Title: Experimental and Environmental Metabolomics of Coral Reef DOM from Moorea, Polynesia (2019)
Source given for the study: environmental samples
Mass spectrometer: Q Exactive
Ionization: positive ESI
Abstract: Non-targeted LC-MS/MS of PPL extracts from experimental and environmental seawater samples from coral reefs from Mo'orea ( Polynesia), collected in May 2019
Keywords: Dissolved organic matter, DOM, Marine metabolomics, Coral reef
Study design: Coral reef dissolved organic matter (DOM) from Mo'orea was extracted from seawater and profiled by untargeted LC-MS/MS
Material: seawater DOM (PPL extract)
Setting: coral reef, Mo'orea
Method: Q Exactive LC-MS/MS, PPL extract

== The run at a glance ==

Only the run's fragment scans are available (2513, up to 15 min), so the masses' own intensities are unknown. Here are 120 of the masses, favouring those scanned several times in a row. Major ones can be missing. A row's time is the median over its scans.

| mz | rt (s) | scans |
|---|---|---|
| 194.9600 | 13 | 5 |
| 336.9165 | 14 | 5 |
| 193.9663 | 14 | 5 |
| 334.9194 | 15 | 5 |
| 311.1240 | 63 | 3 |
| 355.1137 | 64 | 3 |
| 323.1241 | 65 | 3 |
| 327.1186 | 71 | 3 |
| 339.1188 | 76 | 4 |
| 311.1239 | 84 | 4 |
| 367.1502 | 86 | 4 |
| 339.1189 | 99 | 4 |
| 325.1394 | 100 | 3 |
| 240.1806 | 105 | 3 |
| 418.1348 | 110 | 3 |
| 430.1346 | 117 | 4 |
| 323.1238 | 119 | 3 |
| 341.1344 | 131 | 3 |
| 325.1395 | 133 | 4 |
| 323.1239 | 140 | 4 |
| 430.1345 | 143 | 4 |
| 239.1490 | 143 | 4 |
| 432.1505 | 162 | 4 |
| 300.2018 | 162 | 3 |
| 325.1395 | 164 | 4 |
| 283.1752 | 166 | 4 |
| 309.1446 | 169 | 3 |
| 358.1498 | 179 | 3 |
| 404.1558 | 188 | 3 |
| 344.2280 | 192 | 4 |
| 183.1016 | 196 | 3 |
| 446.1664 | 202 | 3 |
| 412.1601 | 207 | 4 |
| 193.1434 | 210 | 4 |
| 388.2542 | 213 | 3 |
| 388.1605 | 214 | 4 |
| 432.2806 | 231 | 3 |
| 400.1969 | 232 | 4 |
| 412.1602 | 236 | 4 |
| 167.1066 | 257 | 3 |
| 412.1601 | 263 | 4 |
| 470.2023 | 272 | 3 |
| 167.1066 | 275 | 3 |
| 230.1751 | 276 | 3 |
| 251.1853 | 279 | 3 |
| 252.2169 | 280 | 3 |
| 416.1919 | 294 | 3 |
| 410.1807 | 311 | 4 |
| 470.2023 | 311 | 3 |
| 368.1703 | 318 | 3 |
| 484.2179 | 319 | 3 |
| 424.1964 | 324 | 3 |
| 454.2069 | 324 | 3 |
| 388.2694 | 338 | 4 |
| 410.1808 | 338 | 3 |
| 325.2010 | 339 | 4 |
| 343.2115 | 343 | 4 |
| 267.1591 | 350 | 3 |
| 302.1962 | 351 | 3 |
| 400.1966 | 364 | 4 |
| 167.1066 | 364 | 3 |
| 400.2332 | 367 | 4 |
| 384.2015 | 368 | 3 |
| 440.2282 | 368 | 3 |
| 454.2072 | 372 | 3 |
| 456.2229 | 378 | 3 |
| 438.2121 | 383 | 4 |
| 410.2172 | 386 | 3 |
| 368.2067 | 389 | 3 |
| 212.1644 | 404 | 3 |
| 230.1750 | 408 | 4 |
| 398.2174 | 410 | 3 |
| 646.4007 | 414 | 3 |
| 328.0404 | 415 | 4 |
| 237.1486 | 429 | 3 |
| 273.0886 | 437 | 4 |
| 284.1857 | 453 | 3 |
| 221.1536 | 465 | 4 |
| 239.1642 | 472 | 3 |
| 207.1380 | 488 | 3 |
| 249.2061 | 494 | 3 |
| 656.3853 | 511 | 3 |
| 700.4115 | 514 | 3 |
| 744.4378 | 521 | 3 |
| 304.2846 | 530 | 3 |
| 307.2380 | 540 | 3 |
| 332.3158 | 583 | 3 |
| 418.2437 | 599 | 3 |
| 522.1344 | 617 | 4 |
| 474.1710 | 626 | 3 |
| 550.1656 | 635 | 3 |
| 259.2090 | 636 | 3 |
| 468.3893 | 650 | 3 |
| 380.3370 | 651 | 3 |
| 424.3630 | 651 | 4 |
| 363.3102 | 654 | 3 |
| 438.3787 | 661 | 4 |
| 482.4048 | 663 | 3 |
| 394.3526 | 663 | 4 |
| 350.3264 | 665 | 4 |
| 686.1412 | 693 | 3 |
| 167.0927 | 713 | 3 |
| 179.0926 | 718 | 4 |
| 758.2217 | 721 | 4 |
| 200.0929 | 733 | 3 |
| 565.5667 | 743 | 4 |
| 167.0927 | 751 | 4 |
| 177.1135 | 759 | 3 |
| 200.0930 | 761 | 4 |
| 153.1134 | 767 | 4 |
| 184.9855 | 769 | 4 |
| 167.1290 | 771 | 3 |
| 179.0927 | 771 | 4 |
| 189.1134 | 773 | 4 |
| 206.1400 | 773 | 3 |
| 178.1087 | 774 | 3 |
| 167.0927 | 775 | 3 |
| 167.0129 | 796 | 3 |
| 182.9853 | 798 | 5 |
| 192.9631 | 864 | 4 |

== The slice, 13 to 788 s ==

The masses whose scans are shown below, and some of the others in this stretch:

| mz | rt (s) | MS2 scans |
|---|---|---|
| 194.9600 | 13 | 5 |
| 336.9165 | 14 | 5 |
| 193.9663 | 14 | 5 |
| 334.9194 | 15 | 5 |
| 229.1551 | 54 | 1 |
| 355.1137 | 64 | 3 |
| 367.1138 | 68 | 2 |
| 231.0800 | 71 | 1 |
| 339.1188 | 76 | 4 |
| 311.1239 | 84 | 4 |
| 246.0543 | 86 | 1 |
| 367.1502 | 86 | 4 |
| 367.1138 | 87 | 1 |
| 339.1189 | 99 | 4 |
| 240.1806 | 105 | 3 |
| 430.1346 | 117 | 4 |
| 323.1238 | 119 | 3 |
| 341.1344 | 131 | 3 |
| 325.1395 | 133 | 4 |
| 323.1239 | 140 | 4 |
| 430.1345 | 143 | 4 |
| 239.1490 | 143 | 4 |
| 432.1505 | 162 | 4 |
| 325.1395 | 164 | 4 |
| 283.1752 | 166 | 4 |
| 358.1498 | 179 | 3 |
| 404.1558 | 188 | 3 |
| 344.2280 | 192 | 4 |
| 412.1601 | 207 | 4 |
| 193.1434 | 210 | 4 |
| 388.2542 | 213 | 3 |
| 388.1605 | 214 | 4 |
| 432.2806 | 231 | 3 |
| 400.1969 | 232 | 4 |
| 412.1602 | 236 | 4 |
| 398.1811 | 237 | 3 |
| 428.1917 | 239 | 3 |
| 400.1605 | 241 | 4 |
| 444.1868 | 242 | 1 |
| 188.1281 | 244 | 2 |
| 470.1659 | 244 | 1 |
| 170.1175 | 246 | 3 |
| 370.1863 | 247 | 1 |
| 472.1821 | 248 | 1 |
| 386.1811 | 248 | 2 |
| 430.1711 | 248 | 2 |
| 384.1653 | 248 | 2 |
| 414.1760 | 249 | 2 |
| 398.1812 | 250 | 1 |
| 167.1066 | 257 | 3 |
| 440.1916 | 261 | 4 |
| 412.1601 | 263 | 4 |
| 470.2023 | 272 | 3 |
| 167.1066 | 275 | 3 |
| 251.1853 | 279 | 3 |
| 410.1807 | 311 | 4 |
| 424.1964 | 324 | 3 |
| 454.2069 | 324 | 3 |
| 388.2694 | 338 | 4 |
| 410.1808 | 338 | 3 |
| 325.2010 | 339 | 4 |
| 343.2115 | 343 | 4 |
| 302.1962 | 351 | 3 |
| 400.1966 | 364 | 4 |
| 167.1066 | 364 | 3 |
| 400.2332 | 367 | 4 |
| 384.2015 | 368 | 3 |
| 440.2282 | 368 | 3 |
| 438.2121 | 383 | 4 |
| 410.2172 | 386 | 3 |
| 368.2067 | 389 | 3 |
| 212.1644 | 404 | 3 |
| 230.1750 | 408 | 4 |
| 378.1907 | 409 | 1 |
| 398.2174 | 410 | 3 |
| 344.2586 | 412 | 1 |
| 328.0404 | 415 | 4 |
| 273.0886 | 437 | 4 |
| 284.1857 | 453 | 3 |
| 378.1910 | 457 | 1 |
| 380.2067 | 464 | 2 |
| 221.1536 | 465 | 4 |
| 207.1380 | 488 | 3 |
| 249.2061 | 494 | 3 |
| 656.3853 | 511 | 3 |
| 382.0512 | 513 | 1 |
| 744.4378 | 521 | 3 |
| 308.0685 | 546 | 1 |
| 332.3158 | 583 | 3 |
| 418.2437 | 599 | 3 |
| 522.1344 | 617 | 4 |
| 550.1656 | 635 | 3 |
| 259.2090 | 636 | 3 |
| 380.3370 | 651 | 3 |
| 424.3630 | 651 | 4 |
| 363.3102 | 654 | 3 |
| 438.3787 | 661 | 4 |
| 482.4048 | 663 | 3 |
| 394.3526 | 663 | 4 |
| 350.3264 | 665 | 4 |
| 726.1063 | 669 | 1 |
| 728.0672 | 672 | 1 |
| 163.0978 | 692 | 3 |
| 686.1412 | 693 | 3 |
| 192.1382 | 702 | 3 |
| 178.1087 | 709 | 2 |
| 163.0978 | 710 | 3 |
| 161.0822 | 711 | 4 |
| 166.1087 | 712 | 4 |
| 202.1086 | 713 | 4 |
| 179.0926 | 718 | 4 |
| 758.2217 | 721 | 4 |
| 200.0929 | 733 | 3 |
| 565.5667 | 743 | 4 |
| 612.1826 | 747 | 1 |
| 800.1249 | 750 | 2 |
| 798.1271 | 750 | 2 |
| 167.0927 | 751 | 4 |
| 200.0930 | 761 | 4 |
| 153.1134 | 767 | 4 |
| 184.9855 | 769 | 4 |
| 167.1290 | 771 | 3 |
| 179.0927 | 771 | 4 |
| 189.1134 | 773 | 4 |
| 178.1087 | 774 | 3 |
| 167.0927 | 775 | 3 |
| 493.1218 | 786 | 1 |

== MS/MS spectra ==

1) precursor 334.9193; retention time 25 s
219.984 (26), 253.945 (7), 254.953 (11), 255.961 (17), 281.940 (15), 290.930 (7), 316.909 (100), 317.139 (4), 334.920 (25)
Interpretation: C13H7Cl4O2+; most likely C13H6Cl4O2 as [M+H]+. No structure assigned.
Annotated peaks:
  219.984 C12H6Cl2+•
  254.953 C12H6Cl3+ (loss of CHClO2)
  255.961 C12H7Cl3+•
  281.940 C13H5Cl3O+•
  290.930 C12H7Cl4+ (loss of CO2)
  316.909 C13H5Cl4O+ (loss of H2O)
  334.920 C13H7Cl4O2+ (precursor)

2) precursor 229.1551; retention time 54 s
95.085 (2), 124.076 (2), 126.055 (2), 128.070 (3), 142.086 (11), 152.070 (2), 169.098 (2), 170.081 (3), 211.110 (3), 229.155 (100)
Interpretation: Neutral losses: C3H9N to 170.081. Fragments with one fitting formula: 170.081 C8H12NO3+, 169.098 C8H13N2O2+, 142.086 C7H12NO2+, 128.070 C6H10NO2+, 126.055 C6H8NO2+, 124.076 C7H10NO+, 95.085 C7H11+. Candidate ion formulas, none certain: C11H21N2O3+ 0.25. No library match.

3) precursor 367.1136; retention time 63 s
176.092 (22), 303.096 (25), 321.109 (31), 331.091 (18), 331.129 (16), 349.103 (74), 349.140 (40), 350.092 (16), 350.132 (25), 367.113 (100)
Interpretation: Ion formula C16H19N2O8+; adduct and structure open.
Annotated peaks:
  176.092 C7H14NO4+
  303.096 C12H17NO8+•
  321.109 C15H17N2O6+ (loss of CH2O2)
  349.103 C16H17N2O7+ (loss of H2O)
  367.113 C16H19N2O8+ (precursor)

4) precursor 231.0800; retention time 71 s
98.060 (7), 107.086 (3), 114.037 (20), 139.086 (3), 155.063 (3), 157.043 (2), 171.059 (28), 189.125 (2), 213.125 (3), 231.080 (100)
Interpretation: Best formula C9H14N2O3S as [M+H]+; not identified further.
Annotated peaks:
  98.060 C5H8NO+
  107.086 C8H11+
  114.037 C5H8NS+
  139.086 C7H11N2O+ (loss of C2H4O2S)
  157.043 C6H9N2OS+ (loss of C3H6O2)
  171.059 C7H11N2OS+ (loss of C2H4O2)
  231.080 C9H15N2O3S+ (precursor)

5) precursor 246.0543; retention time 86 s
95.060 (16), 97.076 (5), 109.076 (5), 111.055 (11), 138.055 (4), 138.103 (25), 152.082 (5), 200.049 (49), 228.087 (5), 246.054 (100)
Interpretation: Best ion formula, uncertain: C8H12N3O4S+.
Annotated peaks:
  95.060 C5H7N2+
  97.076 C5H9N2+
  109.076 C6H9N2+
  111.055 C5H7N2O+
  138.055 C7H8NO2+
  138.103 C7H12N3+
  152.082 C7H10N3O+ (loss of CH2O3S)
  200.049 C7H10N3O2S+ (loss of CH2O2)
  246.054 C8H12N3O4S+ (precursor)

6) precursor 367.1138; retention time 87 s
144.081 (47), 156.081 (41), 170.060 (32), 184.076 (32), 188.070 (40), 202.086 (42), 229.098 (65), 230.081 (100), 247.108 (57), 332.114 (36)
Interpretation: Formula only (level 4): C16H18N2O8, [M+H]+.
Annotated peaks:
  144.081 C10H10N+
  156.081 C11H10N+
  170.060 C11H8NO+
  184.076 C12H10NO+
  188.070 C11H10NO2+
  202.086 C12H12NO2+
  229.098 C13H13N2O2+
  230.081 C13H12NO3+
  247.108 C13H15N2O3+

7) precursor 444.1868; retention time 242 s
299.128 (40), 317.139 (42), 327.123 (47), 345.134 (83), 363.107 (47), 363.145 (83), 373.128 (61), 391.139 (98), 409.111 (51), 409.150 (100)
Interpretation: C20H30NO10+; most likely C20H26O10 as [M+NH4]+. No structure assigned.
Annotated peaks:
  299.128 C18H19O4+
  317.139 C18H21O5+
  327.123 C19H19O5+
  345.134 C19H21O6+
  363.107 C18H19O8+
  363.145 C19H23O7+
  373.128 C20H21O7+
  391.139 C20H23O8+ (loss of 2 H2O + NH3)
  409.150 C20H25O9+ (loss of H2O + NH3)

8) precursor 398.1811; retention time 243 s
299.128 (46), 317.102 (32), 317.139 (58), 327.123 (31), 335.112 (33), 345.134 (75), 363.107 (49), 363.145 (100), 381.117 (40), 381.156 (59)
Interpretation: C19H28NO8+; most likely C19H24O8 as [M+NH4]+. No structure assigned.
Annotated peaks:
  299.128 C18H19O4+
  317.102 C17H17O6+
  317.139 C18H21O5+
  327.123 C19H19O5+
  335.112 C17H19O7+
  345.134 C19H21O6+ (loss of 2 H2O + NH3)
  363.145 C19H23O7+ (loss of H2O + NH3)

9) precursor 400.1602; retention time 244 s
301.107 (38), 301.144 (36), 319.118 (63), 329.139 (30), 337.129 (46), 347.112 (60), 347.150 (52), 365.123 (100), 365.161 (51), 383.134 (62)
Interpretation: C18H26NO9+; most likely C18H22O9 as [M+NH4]+. No structure assigned.
Annotated peaks:
  301.107 C17H17O5+
  319.118 C17H19O6+
  337.129 C17H21O7+ (loss of CH5NO2)
  347.112 C18H19O7+ (loss of 2 H2O + NH3)
  365.123 C18H21O8+ (loss of H2O + NH3)
  383.134 C18H23O9+ (loss of NH3)

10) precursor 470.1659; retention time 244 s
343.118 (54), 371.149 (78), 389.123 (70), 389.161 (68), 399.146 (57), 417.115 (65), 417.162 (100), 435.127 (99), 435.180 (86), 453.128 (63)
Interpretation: Ion formula C21H28NO11+; adduct and structure open. Another ion of the same compound would help confirm this.
Annotated peaks:
  343.118 C19H19O6+
  389.123 C20H21O8+
  417.162 C18H27NO10+•

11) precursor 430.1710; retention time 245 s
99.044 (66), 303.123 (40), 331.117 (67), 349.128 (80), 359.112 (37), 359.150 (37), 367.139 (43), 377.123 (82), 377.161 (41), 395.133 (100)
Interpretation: C19H28NO10+; most likely C19H24O10 as [M+NH4]+. No structure assigned.
Annotated peaks:
  99.044 C5H7O2+
  303.123 C17H19O5+
  331.117 C18H19O6+
  349.128 C18H21O7+
  359.112 C19H19O7+
  367.139 C18H23O8+ (loss of CH5NO2)
  377.123 C19H21O8+ (loss of 2 H2O + NH3)
  395.133 C19H23O9+ (loss of H2O + NH3)

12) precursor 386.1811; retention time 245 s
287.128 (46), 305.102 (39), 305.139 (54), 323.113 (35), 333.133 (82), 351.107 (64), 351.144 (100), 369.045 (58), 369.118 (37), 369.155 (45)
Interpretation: C18H28NO8+; most likely C18H24O8 as [M+NH4]+. No structure assigned.
Annotated peaks:
  287.128 C17H19O4+
  305.102 C16H17O6+
  305.139 C17H21O5+
  323.113 C16H19O7+
  333.133 C18H21O6+ (loss of 2 H2O + NH3)
  351.144 C18H23O7+ (loss of H2O + NH3)
  369.155 C18H25O8+ (loss of NH3)

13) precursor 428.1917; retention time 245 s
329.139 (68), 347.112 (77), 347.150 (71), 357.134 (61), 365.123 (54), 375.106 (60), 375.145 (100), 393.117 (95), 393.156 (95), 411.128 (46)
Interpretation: C20H30NO9+; most likely C20H26O9 as [M+NH4]+. No structure assigned.
Annotated peaks:
  329.139 C19H21O5+
  347.112 C18H19O7+
  347.150 C19H23O6+
  357.134 C20H21O6+
  365.123 C18H21O8+
  375.145 C20H23O7+ (loss of 2 H2O + NH3)

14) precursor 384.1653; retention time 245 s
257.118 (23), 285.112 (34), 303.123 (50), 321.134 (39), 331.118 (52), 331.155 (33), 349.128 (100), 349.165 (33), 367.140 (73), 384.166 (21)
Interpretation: Ion formula C18H26NO8+; adduct and structure open.
Annotated peaks:
  257.118 C16H17O3+
  285.112 C17H17O4+
  303.123 C17H19O5+
  321.134 C17H21O6+ (loss of CH5NO2)
  331.118 C18H19O6+ (loss of 2 H2O + NH3)
  349.128 C18H21O7+ (loss of H2O + NH3)
  367.140 C18H23O8+ (loss of NH3)
  384.166 C18H26NO8+ (precursor)

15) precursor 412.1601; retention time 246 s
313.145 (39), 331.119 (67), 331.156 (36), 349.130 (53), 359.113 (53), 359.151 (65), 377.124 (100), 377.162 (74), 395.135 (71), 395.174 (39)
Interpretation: C19H26NO9+; most likely C19H22O9 as [M+NH4]+. No structure assigned.
Annotated peaks:
  331.119 C18H19O6+
  359.113 C19H19O7+ (loss of 2 H2O + NH3)
  377.124 C19H21O8+ (loss of H2O + NH3)
  395.135 C19H23O9+ (loss of NH3)

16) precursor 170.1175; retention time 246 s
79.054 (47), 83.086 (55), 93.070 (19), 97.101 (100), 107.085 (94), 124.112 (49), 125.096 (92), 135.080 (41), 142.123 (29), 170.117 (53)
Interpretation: Ion formula C9H16NO2+; adduct and structure open.
Annotated peaks:
  79.054 C6H7+ (loss of C3H9NO2)
  83.086 C6H11+ (loss of C3H5NO2)
  93.070 C7H9+ (loss of C2H7NO2)
  97.101 C7H13+ (loss of C2H3NO2)
  107.085 C8H11+ (loss of CH5NO2)
  124.112 C8H14N+ (loss of CH2O2)
  125.096 C8H13O+ (loss of CH3NO)
  135.080 C9H11O+ (loss of H2O + NH3)
  142.123 C8H16NO+ (loss of CO)
  170.117 C9H16NO2+ (precursor)

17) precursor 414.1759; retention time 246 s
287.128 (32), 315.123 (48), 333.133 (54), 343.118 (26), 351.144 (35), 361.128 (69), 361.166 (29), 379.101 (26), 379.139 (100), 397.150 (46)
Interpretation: C19H28NO9+; most likely C19H24O9 as [M+NH4]+. No structure assigned.
Annotated peaks:
  287.128 C17H19O4+
  315.123 C18H19O5+
  333.133 C18H21O6+
  343.118 C19H19O6+
  351.144 C18H23O7+ (loss of CH5NO2)
  361.128 C19H21O7+ (loss of 2 H2O + NH3)
  379.139 C19H23O8+ (loss of H2O + NH3)
  397.150 C19H25O9+ (loss of NH3)

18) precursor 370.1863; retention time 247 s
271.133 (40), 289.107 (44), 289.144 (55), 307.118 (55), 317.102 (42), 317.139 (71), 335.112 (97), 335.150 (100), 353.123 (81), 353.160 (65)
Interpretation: C18H28NO7+; most likely C18H24O7 as [M+NH4]+. No structure assigned.
Annotated peaks:
  271.133 C17H19O3+
  289.107 C16H17O5+
  289.144 C17H21O4+
  307.118 C16H19O6+
  317.139 C18H21O5+ (loss of 2 H2O + NH3)
  335.150 C18H23O6+ (loss of H2O + NH3)
  353.160 C18H25O7+ (loss of NH3)

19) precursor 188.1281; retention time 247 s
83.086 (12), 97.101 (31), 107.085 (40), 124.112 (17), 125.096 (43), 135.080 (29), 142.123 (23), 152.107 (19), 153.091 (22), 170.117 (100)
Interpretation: C9H18NO3+; most likely C9H17NO3 as [M+H]+. No structure assigned. Class: Fatty Acyls.
Annotated peaks:
  83.086 C6H11+
  97.101 C7H13+ (loss of C2H5NO3)
  107.085 C8H11+
  124.112 C8H14N+ (loss of CH2O2 + H2O)
  125.096 C8H13O+ (loss of CH5NO2)
  135.080 C9H11O+ (loss of 2 H2O + NH3)
  142.123 C8H16NO+ (loss of CH2O2)
  152.107 C9H14NO+ (loss of 2 H2O)
  153.091 C9H13O2+ (loss of H2O + NH3)
  170.117 C9H16NO2+ (loss of H2O)
Candidates for C9H17NO3 [M+H]+, with the chance of each:
  9-amino-9-oxononanoic acid, NC(=O)CCCCCCCC(=O)O: 33%
  8-amino-7-oxononanoic acid, CC(N)C(=O)CCCCCC(=O)O: 7%
  8-amino-2-methyl-8-oxooctanoic acid, CC(CCCCCC(N)=O)C(=O)O: 5%
  something else: 55%

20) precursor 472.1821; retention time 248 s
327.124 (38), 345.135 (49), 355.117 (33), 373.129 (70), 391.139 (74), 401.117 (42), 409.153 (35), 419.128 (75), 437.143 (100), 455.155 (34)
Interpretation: Ion formula C21H30NO11+; adduct and structure open.
Annotated peaks:
  327.124 C19H19O5+
  345.135 C19H21O6+
  373.129 C20H21O7+
  391.139 C20H23O8+
  437.143 C21H25O10+ (loss of H2O + NH3)
  455.155 C21H27O11+ (loss of NH3)

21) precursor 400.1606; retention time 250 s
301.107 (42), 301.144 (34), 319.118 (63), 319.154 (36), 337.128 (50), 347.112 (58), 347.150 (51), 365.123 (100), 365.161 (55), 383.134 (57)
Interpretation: C18H26NO9+; most likely C18H22O9 as [M+NH4]+. No structure assigned.
Annotated peaks:
  301.107 C17H17O5+
  319.118 C17H19O6+
  337.128 C17H21O7+ (loss of CH5NO2)
  347.112 C18H19O7+ (loss of 2 H2O + NH3)
  365.123 C18H21O8+ (loss of H2O + NH3)
  383.134 C18H23O9+ (loss of NH3)

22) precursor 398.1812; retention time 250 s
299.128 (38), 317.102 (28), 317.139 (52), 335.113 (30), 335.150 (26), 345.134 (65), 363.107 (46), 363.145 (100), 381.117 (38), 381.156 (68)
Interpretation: C19H28NO8+; most likely C19H24O8 as [M+NH4]+. No structure assigned.
Annotated peaks:
  299.128 C18H19O4+
  317.102 C17H17O6+
  317.139 C18H21O5+
  335.113 C17H19O7+
  345.134 C19H21O6+ (loss of 2 H2O + NH3)
  363.145 C19H23O7+ (loss of H2O + NH3)

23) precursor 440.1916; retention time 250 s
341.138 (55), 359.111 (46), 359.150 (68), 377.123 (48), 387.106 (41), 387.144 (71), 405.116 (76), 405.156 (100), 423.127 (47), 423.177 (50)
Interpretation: C21H30NO9+; most likely C21H26O9 as [M+NH4]+. No structure assigned.
Annotated peaks:
  341.138 C20H21O5+
  359.150 C20H23O6+
  377.123 C19H21O8+
  387.144 C21H23O7+ (loss of 2 H2O + NH3)
  405.156 C21H25O8+ (loss of H2O + NH3)

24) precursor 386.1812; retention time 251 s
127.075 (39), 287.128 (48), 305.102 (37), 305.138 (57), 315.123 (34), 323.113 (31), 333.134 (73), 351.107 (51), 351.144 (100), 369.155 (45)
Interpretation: C18H28NO8+; most likely C18H24O8 as [M+NH4]+. No structure assigned.
Annotated peaks:
  127.075 C7H11O2+
  287.128 C17H19O4+
  305.102 C16H17O6+
  305.138 C17H21O5+
  315.123 C18H19O5+
  323.113 C16H19O7+
  333.134 C18H21O6+ (loss of 2 H2O + NH3)
  351.144 C18H23O7+ (loss of H2O + NH3)
  369.155 C18H25O8+ (loss of NH3)

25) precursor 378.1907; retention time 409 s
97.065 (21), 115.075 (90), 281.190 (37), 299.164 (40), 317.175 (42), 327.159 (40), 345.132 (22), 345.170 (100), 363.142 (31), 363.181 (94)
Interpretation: Best ion formula, uncertain: C20H28NO6+.

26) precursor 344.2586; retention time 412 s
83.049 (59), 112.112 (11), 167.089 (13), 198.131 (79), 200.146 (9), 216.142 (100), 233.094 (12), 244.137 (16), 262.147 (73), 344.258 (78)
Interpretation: Best ion formula, uncertain: C22H34NO2+. This scan alone may not settle the call. Some main peaks are unassigned, so the spectrum may be mixed.

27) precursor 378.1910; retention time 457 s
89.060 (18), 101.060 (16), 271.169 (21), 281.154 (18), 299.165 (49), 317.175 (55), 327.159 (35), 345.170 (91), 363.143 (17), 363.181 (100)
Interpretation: Best ion formula, uncertain: C20H28NO6+.
Annotated peaks:
  89.060 C4H9O2+
  101.060 C5H9O2+
  271.169 C18H23O2+
  281.154 C19H21O2+
  299.165 C19H23O3+ (loss of CH5NO3)
  317.175 C19H25O4+ (loss of CH3NO2)

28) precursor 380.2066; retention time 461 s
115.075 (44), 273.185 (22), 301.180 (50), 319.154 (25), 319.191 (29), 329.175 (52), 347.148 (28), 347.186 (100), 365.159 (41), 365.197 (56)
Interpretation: C20H30NO6+; most likely C20H26O6 as [M+NH4]+. No structure assigned.
Annotated peaks:
  115.075 C6H11O2+
  273.185 C18H25O2+
  301.180 C19H25O3+ (loss of CH5NO3)
  319.154 C18H23O5+ (loss of C2H7NO)
  319.191 C19H27O4+ (loss of CH3NO2)

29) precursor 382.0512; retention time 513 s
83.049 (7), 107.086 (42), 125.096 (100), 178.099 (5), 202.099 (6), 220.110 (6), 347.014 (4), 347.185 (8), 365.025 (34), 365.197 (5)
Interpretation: Neutral losses: NH3 to 365.025. Fragments with one fitting formula: 125.096 C8H13O+, 107.086 C8H11+, 83.049 C5H7O+. Candidate ion formulas, none certain: C17H17ClNO5S+ 0.26. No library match.

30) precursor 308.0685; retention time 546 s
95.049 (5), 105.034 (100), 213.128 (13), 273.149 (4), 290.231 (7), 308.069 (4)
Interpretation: Fragments with one fitting formula: 95.049 C6H7O+. Candidate ion formulas, none certain: C15H15ClNO4+ 0.11. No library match.

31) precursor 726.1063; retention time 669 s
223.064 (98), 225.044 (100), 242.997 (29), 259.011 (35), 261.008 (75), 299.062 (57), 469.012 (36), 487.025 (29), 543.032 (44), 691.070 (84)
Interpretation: Neutral losses: H2O + NH3 to 691.070. Formula: undetermined. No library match.

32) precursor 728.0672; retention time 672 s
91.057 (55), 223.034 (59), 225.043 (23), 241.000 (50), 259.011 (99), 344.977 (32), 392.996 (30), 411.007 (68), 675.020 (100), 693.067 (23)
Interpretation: Formula: undetermined. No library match.

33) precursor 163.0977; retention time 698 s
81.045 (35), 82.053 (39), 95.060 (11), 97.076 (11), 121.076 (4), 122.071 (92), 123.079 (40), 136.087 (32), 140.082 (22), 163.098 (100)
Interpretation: Ion formula C8H11N4+; adduct and structure open.
Annotated peaks:
  81.045 C4H5N2+ (loss of C4H6N2)
  95.060 C5H7N2+ (loss of C3H4N2)
  97.076 C5H9N2+ (loss of C3H2N2)
  121.076 C7H9N2+ (loss of CH2N2)
  122.071 C6H8N3+ (loss of C2H3N)
  123.079 C6H9N3+•
  136.087 C7H10N3+ (loss of HCN)
  163.098 C8H11N4+ (precursor)

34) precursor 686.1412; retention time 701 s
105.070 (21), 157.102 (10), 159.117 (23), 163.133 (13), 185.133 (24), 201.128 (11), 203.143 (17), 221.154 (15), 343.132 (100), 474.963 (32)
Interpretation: Formula C24H22F3N9O12 ([M+H]+), rings plus double bonds: 17. No structure assigned.
Annotated peaks:
  105.070 C8H9+
  203.143 C14H19O+

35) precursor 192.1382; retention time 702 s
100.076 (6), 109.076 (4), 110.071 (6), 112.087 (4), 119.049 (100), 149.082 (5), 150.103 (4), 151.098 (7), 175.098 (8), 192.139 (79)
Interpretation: Ion formula C12H18NO+; adduct and structure open. Class: Benzene and substituted derivatives.
Annotated peaks:
  100.076 C5H10NO+ (loss of C7H8)
  119.049 C8H7O+ (loss of C4H11N)
  192.139 C12H18NO+ (precursor)

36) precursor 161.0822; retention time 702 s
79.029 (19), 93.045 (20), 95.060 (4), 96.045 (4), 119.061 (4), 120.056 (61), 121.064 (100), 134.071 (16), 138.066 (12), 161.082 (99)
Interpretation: Ion formula C8H9N4+; adduct and structure open.
Annotated peaks:
  79.029 C4H3N2+ (loss of C4H6N2)
  93.045 C5H5N2+ (loss of C3H4N2)
  119.061 C7H7N2+ (loss of CH2N2)
  120.056 C6H6N3+ (loss of C2H3N)
  121.064 C6H7N3+•
  134.071 C7H8N3+ (loss of HCN)
  161.082 C8H9N4+ (precursor)

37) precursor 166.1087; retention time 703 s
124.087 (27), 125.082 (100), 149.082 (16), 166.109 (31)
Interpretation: Ion formula C7H12N5+; adduct and structure open.
Annotated peaks:
  124.087 C6H10N3+ (loss of CH2N2)
  125.082 C5H9N4+ (loss of C2H3N)
  149.082 C7H9N4+ (loss of NH3)
  166.109 C7H12N5+ (precursor)

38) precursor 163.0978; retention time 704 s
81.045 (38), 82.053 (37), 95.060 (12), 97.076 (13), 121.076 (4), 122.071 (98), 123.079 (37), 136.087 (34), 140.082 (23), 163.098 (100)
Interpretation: Ion formula C8H11N4+; adduct and structure open.
Annotated peaks:
  81.045 C4H5N2+ (loss of C4H6N2)
  95.060 C5H7N2+ (loss of C3H4N2)
  97.076 C5H9N2+ (loss of C3H2N2)
  122.071 C6H8N3+ (loss of C2H3N)
  123.079 C6H9N3+•
  136.087 C7H10N3+ (loss of HCN)
  163.098 C8H11N4+ (precursor)

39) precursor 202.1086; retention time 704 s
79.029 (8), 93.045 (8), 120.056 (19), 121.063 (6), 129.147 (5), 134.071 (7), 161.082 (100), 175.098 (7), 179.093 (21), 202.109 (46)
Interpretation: Ion formula C10H12N5+; adduct and structure open.
Annotated peaks:
  79.029 C4H3N2+
  93.045 C5H5N2+
  120.056 C6H6N3+ (loss of C4H6N2)
  134.071 C7H8N3+ (loss of C3H4N2)
  161.082 C8H9N4+ (loss of C2H3N)
  175.098 C9H11N4+ (loss of HCN)
  202.109 C10H12N5+ (precursor)

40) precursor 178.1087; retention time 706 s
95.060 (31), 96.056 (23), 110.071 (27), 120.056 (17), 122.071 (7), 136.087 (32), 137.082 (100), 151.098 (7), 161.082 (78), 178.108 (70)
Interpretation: Ion formula C8H12N5+; adduct and structure open.
Annotated peaks:
  95.060 C5H7N2+ (loss of C3H5N3)
  96.056 C4H6N3+ (loss of C4H6N2)
  110.071 C5H8N3+ (loss of C3H4N2)
  120.056 C6H6N3+ (loss of C2H6N2)
  122.071 C6H8N3+ (loss of C2H4N2)
  136.087 C7H10N3+ (loss of CH2N2)
  137.082 C6H9N4+ (loss of C2H3N)
  151.098 C7H11N4+ (loss of HCN)
  161.082 C8H9N4+ (loss of NH3)
  178.108 C8H12N5+ (precursor)

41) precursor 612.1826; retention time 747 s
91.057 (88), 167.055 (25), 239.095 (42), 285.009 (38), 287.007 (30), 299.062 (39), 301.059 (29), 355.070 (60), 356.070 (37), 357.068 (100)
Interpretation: Reads as siloxane background ion. This scan alone may not settle the call.

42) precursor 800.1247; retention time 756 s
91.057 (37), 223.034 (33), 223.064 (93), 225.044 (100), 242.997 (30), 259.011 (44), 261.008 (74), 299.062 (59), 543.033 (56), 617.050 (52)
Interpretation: Reads as siloxane background ion.

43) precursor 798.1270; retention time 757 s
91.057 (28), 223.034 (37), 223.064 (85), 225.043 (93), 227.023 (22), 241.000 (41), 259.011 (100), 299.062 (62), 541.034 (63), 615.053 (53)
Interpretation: Reads as siloxane background ion.

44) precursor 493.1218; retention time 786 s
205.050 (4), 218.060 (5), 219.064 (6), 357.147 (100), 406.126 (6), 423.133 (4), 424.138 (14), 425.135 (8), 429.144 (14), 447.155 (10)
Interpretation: Candidate ion formulas, none certain: C23H22N2NaO9+ 0.28. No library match.

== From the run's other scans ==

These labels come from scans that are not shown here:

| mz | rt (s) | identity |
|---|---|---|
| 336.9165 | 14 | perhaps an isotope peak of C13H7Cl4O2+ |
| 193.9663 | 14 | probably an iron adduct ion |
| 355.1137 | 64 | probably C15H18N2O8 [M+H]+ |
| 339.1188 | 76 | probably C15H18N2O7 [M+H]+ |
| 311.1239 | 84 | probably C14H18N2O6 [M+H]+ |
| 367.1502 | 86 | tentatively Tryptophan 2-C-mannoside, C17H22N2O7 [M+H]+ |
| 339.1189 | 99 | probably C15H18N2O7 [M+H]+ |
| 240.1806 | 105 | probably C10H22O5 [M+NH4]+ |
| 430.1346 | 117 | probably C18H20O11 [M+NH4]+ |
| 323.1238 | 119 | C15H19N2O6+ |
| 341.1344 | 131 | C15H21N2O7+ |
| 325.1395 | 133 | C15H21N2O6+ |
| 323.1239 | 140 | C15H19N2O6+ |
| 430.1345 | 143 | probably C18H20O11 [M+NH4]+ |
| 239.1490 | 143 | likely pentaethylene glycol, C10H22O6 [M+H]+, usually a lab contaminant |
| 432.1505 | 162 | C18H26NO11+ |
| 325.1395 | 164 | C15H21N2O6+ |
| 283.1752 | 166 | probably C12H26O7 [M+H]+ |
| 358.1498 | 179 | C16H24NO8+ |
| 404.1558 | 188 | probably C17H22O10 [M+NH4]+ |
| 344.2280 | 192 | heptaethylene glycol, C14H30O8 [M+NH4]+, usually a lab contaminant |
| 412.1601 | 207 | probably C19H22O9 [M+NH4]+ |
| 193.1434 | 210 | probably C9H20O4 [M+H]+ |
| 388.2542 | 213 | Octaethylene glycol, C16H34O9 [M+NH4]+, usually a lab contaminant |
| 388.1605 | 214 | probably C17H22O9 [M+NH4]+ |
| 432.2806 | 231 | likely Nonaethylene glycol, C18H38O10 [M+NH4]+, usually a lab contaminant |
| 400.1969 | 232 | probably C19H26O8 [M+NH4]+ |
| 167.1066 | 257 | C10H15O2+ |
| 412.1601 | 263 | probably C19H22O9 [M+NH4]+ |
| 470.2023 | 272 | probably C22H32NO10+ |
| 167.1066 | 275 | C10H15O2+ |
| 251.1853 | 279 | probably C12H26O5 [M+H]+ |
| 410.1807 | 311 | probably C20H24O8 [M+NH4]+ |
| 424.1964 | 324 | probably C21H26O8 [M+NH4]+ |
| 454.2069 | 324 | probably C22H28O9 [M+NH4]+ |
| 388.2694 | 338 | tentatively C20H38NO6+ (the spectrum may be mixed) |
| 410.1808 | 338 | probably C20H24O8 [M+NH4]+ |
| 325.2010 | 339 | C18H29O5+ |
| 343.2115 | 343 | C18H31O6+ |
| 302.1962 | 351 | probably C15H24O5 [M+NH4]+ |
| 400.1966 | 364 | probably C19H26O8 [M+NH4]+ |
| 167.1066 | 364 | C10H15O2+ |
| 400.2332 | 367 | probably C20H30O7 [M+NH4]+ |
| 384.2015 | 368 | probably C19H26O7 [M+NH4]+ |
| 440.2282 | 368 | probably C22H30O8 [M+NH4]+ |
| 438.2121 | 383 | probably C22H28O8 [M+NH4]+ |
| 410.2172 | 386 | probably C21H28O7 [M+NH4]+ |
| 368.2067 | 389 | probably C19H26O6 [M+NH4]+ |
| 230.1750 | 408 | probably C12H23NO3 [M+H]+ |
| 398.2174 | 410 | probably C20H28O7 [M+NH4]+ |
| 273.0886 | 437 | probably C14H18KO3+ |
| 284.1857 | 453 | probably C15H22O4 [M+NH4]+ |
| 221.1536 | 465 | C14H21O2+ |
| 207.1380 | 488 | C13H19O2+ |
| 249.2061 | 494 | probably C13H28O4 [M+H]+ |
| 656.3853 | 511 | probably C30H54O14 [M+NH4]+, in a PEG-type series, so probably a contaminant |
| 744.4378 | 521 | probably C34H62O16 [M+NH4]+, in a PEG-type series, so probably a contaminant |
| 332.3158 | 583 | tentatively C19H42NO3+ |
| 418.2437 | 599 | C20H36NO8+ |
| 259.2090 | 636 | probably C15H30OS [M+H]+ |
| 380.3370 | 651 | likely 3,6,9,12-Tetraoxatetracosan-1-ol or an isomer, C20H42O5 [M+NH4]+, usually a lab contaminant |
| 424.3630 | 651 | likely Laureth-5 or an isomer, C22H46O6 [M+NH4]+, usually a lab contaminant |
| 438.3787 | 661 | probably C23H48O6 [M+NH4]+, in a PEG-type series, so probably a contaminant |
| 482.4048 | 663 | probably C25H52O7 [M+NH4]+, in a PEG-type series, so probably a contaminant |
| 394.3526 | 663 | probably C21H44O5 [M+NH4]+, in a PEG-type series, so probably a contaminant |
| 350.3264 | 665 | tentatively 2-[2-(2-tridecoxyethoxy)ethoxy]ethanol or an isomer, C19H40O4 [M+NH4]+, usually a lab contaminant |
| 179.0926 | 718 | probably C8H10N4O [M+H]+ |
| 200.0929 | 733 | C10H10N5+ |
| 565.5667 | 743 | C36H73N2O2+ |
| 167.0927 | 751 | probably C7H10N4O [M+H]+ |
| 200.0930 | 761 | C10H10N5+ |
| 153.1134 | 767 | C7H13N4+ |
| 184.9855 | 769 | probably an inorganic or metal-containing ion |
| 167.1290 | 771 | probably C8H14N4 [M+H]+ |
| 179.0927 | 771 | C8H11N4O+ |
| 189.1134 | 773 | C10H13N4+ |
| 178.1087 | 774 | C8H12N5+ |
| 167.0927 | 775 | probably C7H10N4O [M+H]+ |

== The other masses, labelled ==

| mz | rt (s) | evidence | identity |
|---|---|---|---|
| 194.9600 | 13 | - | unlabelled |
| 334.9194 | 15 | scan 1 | probably C13H6Cl4O2 [M+H]+ |
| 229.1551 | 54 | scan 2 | unlabelled |
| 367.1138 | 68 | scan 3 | C16H19N2O8+ |
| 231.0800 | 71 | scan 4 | probably C9H14N2O3S [M+H]+ |
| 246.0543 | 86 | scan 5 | tentatively C8H12N3O4S+ |
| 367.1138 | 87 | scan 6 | probably C16H18N2O8 [M+H]+ |
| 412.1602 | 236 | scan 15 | probably C19H22O9 [M+NH4]+ |
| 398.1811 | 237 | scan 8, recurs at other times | probably C19H24O8 [M+NH4]+ (perhaps background, or a peak's tail) |
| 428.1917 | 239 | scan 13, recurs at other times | probably C20H26O9 [M+NH4]+ (perhaps background, or a peak's tail) |
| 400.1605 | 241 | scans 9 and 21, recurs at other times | probably C18H22O9 [M+NH4]+ (perhaps background, or a peak's tail) |
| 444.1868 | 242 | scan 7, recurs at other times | probably C20H26O10 [M+NH4]+ (perhaps background, or a peak's tail) |
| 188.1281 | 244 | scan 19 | probably C9H17NO3 [M+H]+ |
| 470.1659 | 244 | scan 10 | probably C21H28NO11+ |
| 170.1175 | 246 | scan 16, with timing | probably [M+H-H2O]+ of the molecule that gives 188.1281 (C9H17NO3) |
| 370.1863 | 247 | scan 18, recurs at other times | probably C18H24O7 [M+NH4]+ (perhaps background, or a peak's tail) |
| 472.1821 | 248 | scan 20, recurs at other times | C21H30NO11+ (perhaps background, or a peak's tail) |
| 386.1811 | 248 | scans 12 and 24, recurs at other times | probably C18H24O8 [M+NH4]+ (perhaps background, or a peak's tail) |
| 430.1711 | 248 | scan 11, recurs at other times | probably C19H24O10 [M+NH4]+ (perhaps background, or a peak's tail) |
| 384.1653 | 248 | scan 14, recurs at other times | C18H26NO8+ (perhaps background, or a peak's tail) |
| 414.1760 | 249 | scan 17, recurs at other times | probably C19H24O9 [M+NH4]+ (perhaps background, or a peak's tail) |
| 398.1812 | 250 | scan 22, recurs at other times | probably C19H24O8 [M+NH4]+ (perhaps background, or a peak's tail) |
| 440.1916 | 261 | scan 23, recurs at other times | probably C21H26O9 [M+NH4]+ (perhaps background, or a peak's tail) |
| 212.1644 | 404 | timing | probably [M+H-H2O]+ of the molecule that gives 230.1750 (C12H23NO3) |
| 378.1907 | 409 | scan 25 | tentatively C20H28NO6+ |
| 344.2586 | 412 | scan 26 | tentatively C22H34NO2+ (the spectrum may be mixed) |
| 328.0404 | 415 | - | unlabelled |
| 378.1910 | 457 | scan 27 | tentatively C20H28NO6+ |
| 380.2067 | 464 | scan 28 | probably C20H26O6 [M+NH4]+ |
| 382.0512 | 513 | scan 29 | unlabelled |
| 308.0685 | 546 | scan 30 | unlabelled |
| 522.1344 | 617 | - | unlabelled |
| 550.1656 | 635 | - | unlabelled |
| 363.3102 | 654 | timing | probably [M+H]+ of the molecule that gives 380.3370 (likely 3,6,9,12-Tetraoxatetracosan-1-ol or an isomer), usually a lab contaminant |
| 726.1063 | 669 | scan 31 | unlabelled |
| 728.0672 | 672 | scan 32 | unlabelled |
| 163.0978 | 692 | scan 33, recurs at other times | C8H11N4+ (perhaps background, or a peak's tail) |
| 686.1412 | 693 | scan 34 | probably C24H22F3N9O12 [M+H]+ |
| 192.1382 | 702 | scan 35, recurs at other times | C12H18NO+ (perhaps background, or a peak's tail) |
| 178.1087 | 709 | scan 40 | C8H12N5+ |
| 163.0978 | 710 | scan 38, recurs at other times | C8H11N4+ (perhaps background, or a peak's tail) |
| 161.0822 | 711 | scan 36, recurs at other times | C8H9N4+ (perhaps background, or a peak's tail) |
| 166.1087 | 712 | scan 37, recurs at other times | C7H12N5+ (perhaps background, or a peak's tail) |
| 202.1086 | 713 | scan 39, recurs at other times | C10H12N5+ (perhaps background, or a peak's tail) |
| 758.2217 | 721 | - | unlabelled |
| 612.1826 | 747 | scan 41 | probably a siloxane background ion |
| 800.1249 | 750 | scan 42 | probably a siloxane background ion |
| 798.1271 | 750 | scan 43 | probably a siloxane background ion |
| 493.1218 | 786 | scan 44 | unlabelled |

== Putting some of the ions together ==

- At 244 s, 2 masses probably come from one molecule, C9H17NO3: 188.1281 [M+H]+ and 170.1175 [M+H-H2O]+.
- At 408 s, 2 masses probably come from one molecule, C12H23NO3: 230.1750 [M+H]+ and 212.1644 [M+H-H2O]+.
- At 651 s, 2 masses probably come from one molecule, likely 3,6,9,12-Tetraoxatetracosan-1-ol or an isomer (C20H42O5), usually a lab contaminant: 380.3370 [M+NH4]+ and 363.3102 [M+H]+.